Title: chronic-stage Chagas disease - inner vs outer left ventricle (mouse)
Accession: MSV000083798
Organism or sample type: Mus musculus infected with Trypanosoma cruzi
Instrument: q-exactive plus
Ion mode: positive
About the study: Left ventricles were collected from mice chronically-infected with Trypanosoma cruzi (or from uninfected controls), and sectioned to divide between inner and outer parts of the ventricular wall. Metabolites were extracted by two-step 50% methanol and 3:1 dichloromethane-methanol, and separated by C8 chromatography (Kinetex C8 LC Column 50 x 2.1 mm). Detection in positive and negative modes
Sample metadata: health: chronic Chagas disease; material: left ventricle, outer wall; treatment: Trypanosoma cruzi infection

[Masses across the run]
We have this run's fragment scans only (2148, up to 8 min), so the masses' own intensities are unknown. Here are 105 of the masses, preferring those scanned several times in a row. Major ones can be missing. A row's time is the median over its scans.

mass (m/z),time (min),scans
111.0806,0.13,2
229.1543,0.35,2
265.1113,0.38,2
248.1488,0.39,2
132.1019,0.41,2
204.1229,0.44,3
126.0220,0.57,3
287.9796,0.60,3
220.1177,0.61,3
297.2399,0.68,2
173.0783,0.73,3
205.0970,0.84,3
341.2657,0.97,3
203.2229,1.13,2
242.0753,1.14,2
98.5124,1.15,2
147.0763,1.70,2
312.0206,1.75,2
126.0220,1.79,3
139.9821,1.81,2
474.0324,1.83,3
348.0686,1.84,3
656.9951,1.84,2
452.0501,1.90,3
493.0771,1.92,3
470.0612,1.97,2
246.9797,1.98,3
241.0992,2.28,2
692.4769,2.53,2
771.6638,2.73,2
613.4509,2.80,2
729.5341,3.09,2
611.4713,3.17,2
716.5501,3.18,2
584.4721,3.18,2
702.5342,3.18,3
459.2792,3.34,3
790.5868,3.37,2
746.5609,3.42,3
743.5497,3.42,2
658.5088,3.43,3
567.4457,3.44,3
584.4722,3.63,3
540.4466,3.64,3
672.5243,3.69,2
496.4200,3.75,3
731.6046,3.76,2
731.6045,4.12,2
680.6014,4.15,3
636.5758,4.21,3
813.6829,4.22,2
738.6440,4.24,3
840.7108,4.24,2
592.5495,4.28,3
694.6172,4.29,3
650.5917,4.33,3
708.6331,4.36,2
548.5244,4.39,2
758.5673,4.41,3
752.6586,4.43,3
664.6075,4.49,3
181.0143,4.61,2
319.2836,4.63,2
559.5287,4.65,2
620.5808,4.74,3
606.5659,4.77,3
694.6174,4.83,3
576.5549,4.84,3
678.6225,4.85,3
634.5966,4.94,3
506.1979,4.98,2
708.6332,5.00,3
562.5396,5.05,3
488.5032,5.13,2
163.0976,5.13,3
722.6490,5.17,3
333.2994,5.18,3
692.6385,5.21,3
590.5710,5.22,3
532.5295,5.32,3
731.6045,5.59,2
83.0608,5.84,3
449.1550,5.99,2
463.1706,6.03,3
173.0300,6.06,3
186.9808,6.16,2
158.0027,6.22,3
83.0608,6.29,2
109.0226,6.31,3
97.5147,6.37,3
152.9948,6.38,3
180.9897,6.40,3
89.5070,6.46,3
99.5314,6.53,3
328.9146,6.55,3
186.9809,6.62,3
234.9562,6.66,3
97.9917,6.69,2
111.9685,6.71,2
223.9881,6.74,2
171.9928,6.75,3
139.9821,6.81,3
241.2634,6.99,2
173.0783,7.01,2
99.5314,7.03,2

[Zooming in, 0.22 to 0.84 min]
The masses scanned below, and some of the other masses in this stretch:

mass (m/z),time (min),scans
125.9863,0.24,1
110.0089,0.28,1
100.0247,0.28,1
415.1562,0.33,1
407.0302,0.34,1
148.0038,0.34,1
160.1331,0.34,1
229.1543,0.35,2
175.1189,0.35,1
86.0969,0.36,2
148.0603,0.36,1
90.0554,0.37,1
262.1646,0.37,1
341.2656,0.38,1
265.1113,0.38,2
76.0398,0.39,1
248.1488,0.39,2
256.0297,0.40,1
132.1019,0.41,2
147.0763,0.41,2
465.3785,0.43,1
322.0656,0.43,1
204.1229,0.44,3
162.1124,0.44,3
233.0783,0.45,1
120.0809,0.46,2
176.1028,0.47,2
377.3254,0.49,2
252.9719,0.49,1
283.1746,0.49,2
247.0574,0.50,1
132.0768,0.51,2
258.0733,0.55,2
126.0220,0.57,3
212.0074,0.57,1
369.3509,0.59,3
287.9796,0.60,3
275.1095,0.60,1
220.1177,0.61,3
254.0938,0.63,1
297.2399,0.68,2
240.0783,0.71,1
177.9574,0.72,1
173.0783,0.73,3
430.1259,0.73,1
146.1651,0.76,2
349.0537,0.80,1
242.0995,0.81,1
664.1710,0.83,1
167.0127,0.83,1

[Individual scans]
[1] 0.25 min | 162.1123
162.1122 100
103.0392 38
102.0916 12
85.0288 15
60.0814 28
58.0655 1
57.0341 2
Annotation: Composition C7H16NO3+; not identified further.
Fragment ions: 60.0814 = C3H10N+ loss of C4H6O3; 85.0288 = C4H5O2+; 102.0916 = C5H12NO+ loss of C2H4O2; 103.0392 = C4H7O3+ loss of C3H9N; 162.1122 = C7H16NO3+ precursor

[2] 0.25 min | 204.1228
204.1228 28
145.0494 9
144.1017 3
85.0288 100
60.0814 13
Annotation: Composition C9H18NO4+; not identified further. Class: Carboxylic acids and derivatives.
Fragment ions: 60.0814 = C3H10N+ loss of C6H8O4; 85.0288 = C4H5O2+ loss of C5H13NO2; 145.0494 = C6H9O4+ loss of C3H9N; 204.1228 = C9H18NO4+ precursor

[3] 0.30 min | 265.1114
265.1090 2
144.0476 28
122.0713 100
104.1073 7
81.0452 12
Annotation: Composition C12H17N4OS+; not identified further. Class: Diazines.
Fragment ions: 81.0452 = C4H5N2+ loss of C8H12N2OS; 122.0713 = C6H8N3+ loss of C6H9NOS; 144.0476 = C6H10NOS+ loss of C6H7N3; 265.1090 = C12H17N4OS+ precursor

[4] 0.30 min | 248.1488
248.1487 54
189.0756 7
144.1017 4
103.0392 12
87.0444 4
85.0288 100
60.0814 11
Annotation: [M+H]+ of CAR 4:0;O, C11H21NO5; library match, given at the level the spectrum supports. (acylcarnitine).
Fragment ions: 60.0814 = C3H10N+ loss of C8H12O5; 85.0288 = C4H5O2+ loss of C7H17NO3; 103.0392 = C4H7O3+ loss of C7H15NO2; 144.1017 = C7H14NO2+ loss of C4H8O3; 189.0756 = C8H13O5+ loss of C3H9N; 248.1487 = C11H22NO5+ precursor

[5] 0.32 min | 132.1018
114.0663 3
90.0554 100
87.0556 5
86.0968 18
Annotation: Likely formula C6H13NO2 ([M+H]+, ion C6H14NO2+). Class: Carboxylic acids and derivatives.
Fragment ions: 86.0968 = C5H12N+ loss of CH2O2; 90.0554 = C3H8NO2+ loss of C3H6
Ranked candidates for C6H13NO2 [M+H]+: 2-(propan-2-ylamino)propanoic acid, CC(C)NC(C)C(=O)O (0.06); Leucine, CC(C)CC(N)C(=O)O (0.05); other (0.89)

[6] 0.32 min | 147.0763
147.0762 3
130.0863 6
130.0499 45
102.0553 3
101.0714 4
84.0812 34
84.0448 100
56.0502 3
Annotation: Level 2: Glutamine | C5H10N2O3 | [M+H]+ | N=C(O)CCC(N)C(=O)O. (Carboxylic acids and derivatives).
Fragment ions: 56.0502 = C3H6N+ loss of C2H5NO3; 84.0448 = C4H6NO+ loss of CH5NO2; 101.0714 = C4H9N2O+ loss of CH2O2; 102.0553 = C4H8NO2+ loss of CH3NO; 130.0499 = C5H8NO3+ loss of NH3; 147.0762 = C5H11N2O3+ precursor

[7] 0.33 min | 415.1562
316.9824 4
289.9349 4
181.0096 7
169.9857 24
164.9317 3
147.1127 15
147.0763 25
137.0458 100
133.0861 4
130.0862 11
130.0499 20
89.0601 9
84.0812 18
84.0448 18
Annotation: By mass alone: 147.1127 C6H15N2O2+, 147.0763 C5H11N2O3+, 130.0499 C5H8NO3+, 89.0601 C4H9O2+, 84.0812 C5H10N+, 84.0448 C4H6NO+. Possible markers: 84.0812 (lysine or pipecolate immonium), 84.0448 (glutamate or glutamine fragment). Ranked ion formulas (unconfirmed): C15H23N6O8+, score 0.36. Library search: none.

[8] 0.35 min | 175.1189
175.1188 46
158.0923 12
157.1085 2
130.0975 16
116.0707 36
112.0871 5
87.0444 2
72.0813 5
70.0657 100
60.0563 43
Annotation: Neutral formula C6H14N4O2 ([M+H]+); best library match Arginine, SMILES C(CCC(N)C(=O)O)NC(=N)N. Compound class: Carboxylic acids and derivatives.
Fragment ions: 70.0657 = C4H8N+ loss of C2H7N3O2; 72.0813 = C4H10N+ loss of C2H5N3O2; 112.0871 = C5H10N3+ loss of CH5NO2; 116.0707 = C5H10NO2+ from *CCCC(N)C(=O)O; 130.0975 = C5H12N3O+ loss of CH3NO; 158.0923 = C6H12N3O2+ loss of NH3; 175.1188 = C6H15N4O2+ precursor

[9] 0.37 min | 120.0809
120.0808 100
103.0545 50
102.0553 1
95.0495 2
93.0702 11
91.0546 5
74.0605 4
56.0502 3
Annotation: C8H11NO, seen as [M+H-H2O]+. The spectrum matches Phenylethanolamine, NCC(O)c1ccccc1 (MSI level 2). Class: Organonitrogen compounds.
Fragment ions: 91.0546 = C7H7+ benzyl/tropylium; 93.0702 = C7H9+ loss of HCN; 103.0545 = C8H7+ loss of NH3; 120.0808 = C8H10N+ precursor

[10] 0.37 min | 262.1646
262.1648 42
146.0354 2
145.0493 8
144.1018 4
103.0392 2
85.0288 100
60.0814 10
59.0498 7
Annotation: Level 3: CAR 5:0;O | C12H23NO5 | [M+H]+.
Fragment ions: 59.0498 = C3H7O+; 60.0814 = C3H10N+; 85.0288 = C4H5O2+ loss of C8H19NO3; 145.0493 = C6H9O4+ loss of C6H15NO; 262.1648 = C12H24NO5+ precursor

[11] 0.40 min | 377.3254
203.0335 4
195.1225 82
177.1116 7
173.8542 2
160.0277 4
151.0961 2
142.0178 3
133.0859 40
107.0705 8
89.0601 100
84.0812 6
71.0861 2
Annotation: Likely formula C21H44O5 ([M+H]+, ion C21H45O5+). Class: Organooxygen compounds.
Fragment ions: 107.0705 = C4H11O3+; 195.1225 = C8H19O5+ loss of C13H26
Ranked candidates for C21H44O5 [M+H]+: 2-[2-[2-(2-tridecoxyethoxy)ethoxy]ethoxy]ethanol, CCCCCCCCCCCCCOCCOCCOCCOCCO (0.46); 2-[2-[2-[2-(11-methyldodecoxy)ethoxy]ethoxy]ethoxy]ethanol, CC(C)CCCCCCCCCCOCCOCCOCCOCCO (0.03); other (0.51)

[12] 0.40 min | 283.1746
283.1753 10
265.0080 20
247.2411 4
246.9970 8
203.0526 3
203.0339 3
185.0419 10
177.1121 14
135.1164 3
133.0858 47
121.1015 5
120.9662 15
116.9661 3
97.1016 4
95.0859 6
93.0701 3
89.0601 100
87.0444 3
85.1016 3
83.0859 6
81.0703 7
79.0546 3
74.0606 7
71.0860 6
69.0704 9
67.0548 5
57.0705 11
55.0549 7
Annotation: Composition C12H27O7+; not identified further. Possibly formed in the source.
Fragment ions: 55.0549 = C4H7+; 57.0705 = C4H9+; 67.0548 = C5H7+; 69.0704 = C5H9+; 71.0860 = C5H11+; 81.0703 = C6H9+; 83.0859 = C6H11+; 89.0601 = C4H9O2+ loss of C8H18O5; 95.0859 = C7H11+; 97.1016 = C7H13+; 121.1015 = C9H13+; 283.1753 = C12H27O7+ precursor

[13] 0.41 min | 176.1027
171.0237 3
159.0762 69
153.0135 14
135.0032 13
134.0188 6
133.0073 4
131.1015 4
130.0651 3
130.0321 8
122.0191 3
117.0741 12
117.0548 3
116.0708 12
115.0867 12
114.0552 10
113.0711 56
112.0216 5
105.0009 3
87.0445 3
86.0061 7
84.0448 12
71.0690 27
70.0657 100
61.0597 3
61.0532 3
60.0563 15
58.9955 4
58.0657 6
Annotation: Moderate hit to Citrulline, NC(=O)NCCCC(N)C(=O)O; C6H13N3O3 as [M+H]+. The formula is firmer than the structure. Belongs to Organic acids and derivatives / Carboxylic acids and derivatives.
Fragment ions: 70.0657 = C4H8N+ loss of C2H6N2O3; 113.0711 = C5H9N2O+ loss of CH5NO2; 114.0552 = C5H8NO2+ loss of CH6N2O; 115.0867 = C5H11N2O+ loss of CH3NO2; 116.0708 = C5H10NO2+ loss of CH4N2O; 159.0762 = C6H11N2O3+ loss of NH3

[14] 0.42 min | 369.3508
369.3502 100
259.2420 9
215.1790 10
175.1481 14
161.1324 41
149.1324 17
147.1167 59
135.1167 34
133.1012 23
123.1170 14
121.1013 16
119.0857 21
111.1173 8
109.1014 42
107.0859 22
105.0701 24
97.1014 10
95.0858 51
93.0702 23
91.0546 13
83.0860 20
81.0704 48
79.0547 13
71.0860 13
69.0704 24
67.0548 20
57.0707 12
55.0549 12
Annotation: Composition C27H45+; not identified further. Class: Steroids and steroid derivatives.
Fragment ions: 55.0549 = C4H7+; 57.0707 = C4H9+; 67.0548 = C5H7+; 69.0704 = C5H9+; 71.0860 = C5H11+; 79.0547 = C6H7+; 81.0704 = C6H9+; 83.0860 = C6H11+; 91.0546 = C7H7+; 93.0702 = C7H9+; 95.0858 = C7H11+; 97.1014 = C7H13+; 105.0701 = C8H9+; 107.0859 = C8H11+; 109.1014 = C8H13+; 111.1173 = C8H15+; 119.0857 = C9H11+; 121.1013 = C9H13+; 123.1170 = C9H15+; 135.1167 = C10H15+; 147.1167 = C11H15+; 149.1324 = C11H17+; 161.1324 = C12H17+; 175.1481 = C13H19+ loss of C14H26; 215.1790 = C16H23+ loss of C11H22; 259.2420 = C19H31+ loss of C8H14; 369.3502 = C27H45+ precursor

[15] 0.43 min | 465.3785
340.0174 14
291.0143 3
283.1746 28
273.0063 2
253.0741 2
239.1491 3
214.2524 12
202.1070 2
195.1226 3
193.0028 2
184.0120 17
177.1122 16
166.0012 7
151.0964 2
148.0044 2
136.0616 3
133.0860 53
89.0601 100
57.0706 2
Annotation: Likely formula C25H52O7 ([M+H]+, ion C25H53O7+). Class: Organooxygen compounds.
Fragment ions: 283.1746 = C12H27O7+ loss of C13H26
Ranked candidates for C25H52O7 [M+H]+: CCCCCCCCCCCCCOCCOCCOCCOCCOCCOCCO (0.18); CCCCCCCCCCCC(C)OCCOCCOCCOCCOCCOCCO (in silico) (0.09); other (0.73)

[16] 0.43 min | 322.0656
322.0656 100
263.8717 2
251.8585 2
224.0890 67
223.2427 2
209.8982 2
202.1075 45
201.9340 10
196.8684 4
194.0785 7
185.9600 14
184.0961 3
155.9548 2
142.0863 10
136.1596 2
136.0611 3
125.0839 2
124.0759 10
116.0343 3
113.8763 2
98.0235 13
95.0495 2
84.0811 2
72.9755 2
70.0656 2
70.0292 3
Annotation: Likely Phosphopantothenic acid, CC(C)(COP(=O)(O)O)C(O)C(=O)NCCC(=O)O (C9H18NO8P, [M+Na]+). Class: Carboxylic acids and derivatives.
Fragment ions: 70.0292 = C3H4NO+; 98.0235 = C4H4NO2+; 116.0343 = C4H6NO3+ from *C(=O)NCCC(=O)O; 124.0759 = C7H10NO+; 136.0611 = C4H10NO4+ loss of C5H8NaO4P; 142.0863 = C7H12NO2+ loss of C2H6NaO6P; 194.0785 = C8H13NNaO3+ loss of CH5O5P; 224.0890 = C9H15NNaO4+ loss of H3PO4; 322.0656 = C9H18NNaO8P+ precursor
Ranked candidates for C9H18NO8P [M+Na]+: Phosphopantothenic acid, CC(C)(COP(=O)(O)O)C(O)C(=O)NCCC(=O)O (0.76); CC(C)(CO)C(O)C(=O)NCCC(=O)OP(=O)(O)O (0.03); other (0.21)

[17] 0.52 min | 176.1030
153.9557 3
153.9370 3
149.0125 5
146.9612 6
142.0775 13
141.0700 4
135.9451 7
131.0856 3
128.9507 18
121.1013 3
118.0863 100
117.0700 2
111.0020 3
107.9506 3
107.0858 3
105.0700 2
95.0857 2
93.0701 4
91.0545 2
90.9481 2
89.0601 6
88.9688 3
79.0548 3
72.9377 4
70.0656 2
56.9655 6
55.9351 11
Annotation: Likely formula C6H13N3O3 ([M+H]+, ion C6H14N3O3+).
Fragment ions: 89.0601 = C4H9O2+ loss of C2H5N3O; 118.0863 = C5H12NO2+ loss of CH2N2O

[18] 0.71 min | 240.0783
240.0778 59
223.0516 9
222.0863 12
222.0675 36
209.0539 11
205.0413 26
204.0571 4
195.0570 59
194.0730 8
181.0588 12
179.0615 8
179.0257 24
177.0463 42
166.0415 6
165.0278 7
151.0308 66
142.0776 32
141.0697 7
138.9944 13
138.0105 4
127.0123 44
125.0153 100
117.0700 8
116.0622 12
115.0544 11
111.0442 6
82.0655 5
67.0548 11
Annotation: Likely Hydroxynorketamine, NC1(c2ccccc2Cl)CCCC(O)C1=O (C12H14ClNO2, [M+H]+). Class: Benzene and substituted derivatives.
Fragment ions: 67.0548 = C5H7+ loss of C7H8ClNO2; 82.0655 = C5H8N+ loss of C7H7ClO2; 111.0442 = C6H7O2+ loss of C6H8ClN; 115.0544 = C9H7+ loss of C3H8ClNO2; 116.0622 = C9H8+•; 117.0700 = C9H9+ loss of C3H6ClNO2; 125.0153 = C7H6Cl+ chlorobenzyl; 138.0105 = C7H5ClN+ loss of C5H10O2; 138.9944 = C7H4ClO+ loss of C5H11NO; 141.0697 = C11H9+; 142.0776 = C11H10+•; 151.0308 = C9H8Cl+ loss of C3H7NO2; 166.0415 = C9H9ClN+ loss of C3H6O2; 177.0463 = C11H10Cl+ loss of CH5NO2; 179.0257 = C10H8ClO+ loss of C2H7NO; 194.0730 = C11H13ClN+ loss of CH2O2; 195.0570 = C11H12ClO+ loss of CH3NO; 204.0571 = C12H11ClN+ loss of 2 H2O; 205.0413 = C12H10ClO+ loss of H2O + NH3; 222.0675 = C12H13ClNO+ loss of H2O; 223.0516 = C12H12ClO2+ loss of NH3; 240.0778 = C12H15ClNO2+ precursor
Ranked candidates for C12H14ClNO2 [M+H]+: Hydroxynorketamine, NC1(c2ccccc2Cl)CCCC(O)C1=O (0.71); 2-amino-2-(2-chlorophenyl)-5-hydroxycyclohexan-1-one, NC1(c2ccccc2Cl)CCC(O)CC1=O (0.05); other (0.24)

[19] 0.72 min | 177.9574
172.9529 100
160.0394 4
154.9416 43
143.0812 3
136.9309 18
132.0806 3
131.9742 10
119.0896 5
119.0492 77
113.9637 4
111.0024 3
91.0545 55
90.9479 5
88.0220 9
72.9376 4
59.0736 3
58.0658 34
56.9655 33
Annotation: Likely inorganic or metal-containing ion.

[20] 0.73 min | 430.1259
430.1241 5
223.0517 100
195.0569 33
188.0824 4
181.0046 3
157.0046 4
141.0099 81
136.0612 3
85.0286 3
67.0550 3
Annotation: Ranked ion formulas (unconfirmed): C19H25ClNO8+, score 0.16. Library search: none.

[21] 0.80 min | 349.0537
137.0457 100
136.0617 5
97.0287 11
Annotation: [M+H]+ of C10H13N4O8P; best candidate, uncertain: Inosine-5'-monophosphate, O=c1nc[nH]c2c1ncn2C1OC(COP(=O)(O)O)C(O)C1O. Class: Purine nucleotides.
Fragment ions: 97.0287 = C5H5O2+; 137.0457 = C5H5N4O+
Ranked candidates for C10H13N4O8P [M+H]+: Inosine-5'-monophosphate, O=c1nc[nH]c2c1ncn2C1OC(COP(=O)(O)O)C(O)C1O (0.68); other (0.32)

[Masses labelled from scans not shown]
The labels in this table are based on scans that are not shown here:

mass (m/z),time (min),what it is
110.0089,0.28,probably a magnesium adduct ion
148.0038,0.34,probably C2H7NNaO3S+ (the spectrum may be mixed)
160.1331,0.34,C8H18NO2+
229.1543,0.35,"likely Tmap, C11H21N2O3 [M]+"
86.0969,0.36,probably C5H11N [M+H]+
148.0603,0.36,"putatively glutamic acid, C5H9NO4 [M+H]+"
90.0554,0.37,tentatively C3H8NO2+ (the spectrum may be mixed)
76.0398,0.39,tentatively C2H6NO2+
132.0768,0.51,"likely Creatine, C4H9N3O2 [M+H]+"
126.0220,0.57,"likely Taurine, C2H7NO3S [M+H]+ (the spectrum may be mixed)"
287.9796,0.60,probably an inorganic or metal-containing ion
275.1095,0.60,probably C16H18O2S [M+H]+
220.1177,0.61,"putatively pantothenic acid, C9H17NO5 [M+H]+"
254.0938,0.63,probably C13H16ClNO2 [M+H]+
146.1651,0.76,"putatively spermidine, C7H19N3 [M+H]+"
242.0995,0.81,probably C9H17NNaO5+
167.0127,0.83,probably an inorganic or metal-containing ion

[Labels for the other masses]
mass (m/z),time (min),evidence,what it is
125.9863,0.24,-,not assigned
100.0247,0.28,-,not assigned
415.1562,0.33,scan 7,not assigned
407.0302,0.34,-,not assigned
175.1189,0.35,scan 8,"putatively Arginine, C6H14N4O2 [M+H]+"
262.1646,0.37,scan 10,"CAR 5:0;O, C12H23NO5 [M+H]+"
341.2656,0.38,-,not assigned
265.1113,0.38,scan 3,C12H17N4OS+
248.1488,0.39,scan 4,"putatively CAR 4:0;O, C11H21NO5 [M+H]+"
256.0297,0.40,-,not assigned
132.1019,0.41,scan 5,probably C6H13NO2 [M+H]+
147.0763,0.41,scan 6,"putatively Glutamine, C5H10N2O3 [M+H]+"
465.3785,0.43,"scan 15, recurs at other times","probably C25H52O7 [M+H]+ (perhaps background, or a peak's tail)"
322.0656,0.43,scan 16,"likely Phosphopantothenic acid, C9H18NO8P [M+Na]+"
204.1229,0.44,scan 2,C9H18NO4+
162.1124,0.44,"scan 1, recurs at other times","C7H16NO3+ (perhaps background, or a peak's tail)"
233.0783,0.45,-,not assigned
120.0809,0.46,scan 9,"putatively Phenylethanolamine, C8H11NO [M+H-H2O]+"
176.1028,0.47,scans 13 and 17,"tentatively Citrulline or an isomer, C6H13N3O3 [M+H]+"
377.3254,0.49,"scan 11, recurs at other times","probably C21H44O5 [M+H]+ (perhaps background, or a peak's tail)"
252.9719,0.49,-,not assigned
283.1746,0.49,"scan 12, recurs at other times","C12H27O7+ (perhaps background, or a peak's tail)"
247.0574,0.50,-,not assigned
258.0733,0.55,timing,probably [M+K]+ of the molecule that gives 220.1177 (putatively pantothenic acid)
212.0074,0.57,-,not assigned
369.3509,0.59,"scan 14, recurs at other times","C27H45+ (perhaps background, or a peak's tail)"
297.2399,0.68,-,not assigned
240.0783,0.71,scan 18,"likely Hydroxynorketamine, C12H14ClNO2 [M+H]+"
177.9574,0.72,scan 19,probably an inorganic or metal-containing ion
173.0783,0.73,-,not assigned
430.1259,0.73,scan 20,not assigned
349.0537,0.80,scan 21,"tentatively Inosine-5'-monophosphate, C10H13N4O8P [M+H]+"
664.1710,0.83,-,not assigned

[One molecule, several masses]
- At 0.61 min, 2 masses probably come from one molecule, putatively pantothenic acid (C9H17NO5): 220.1177 [M+H]+ and 258.0733 [M+K]+.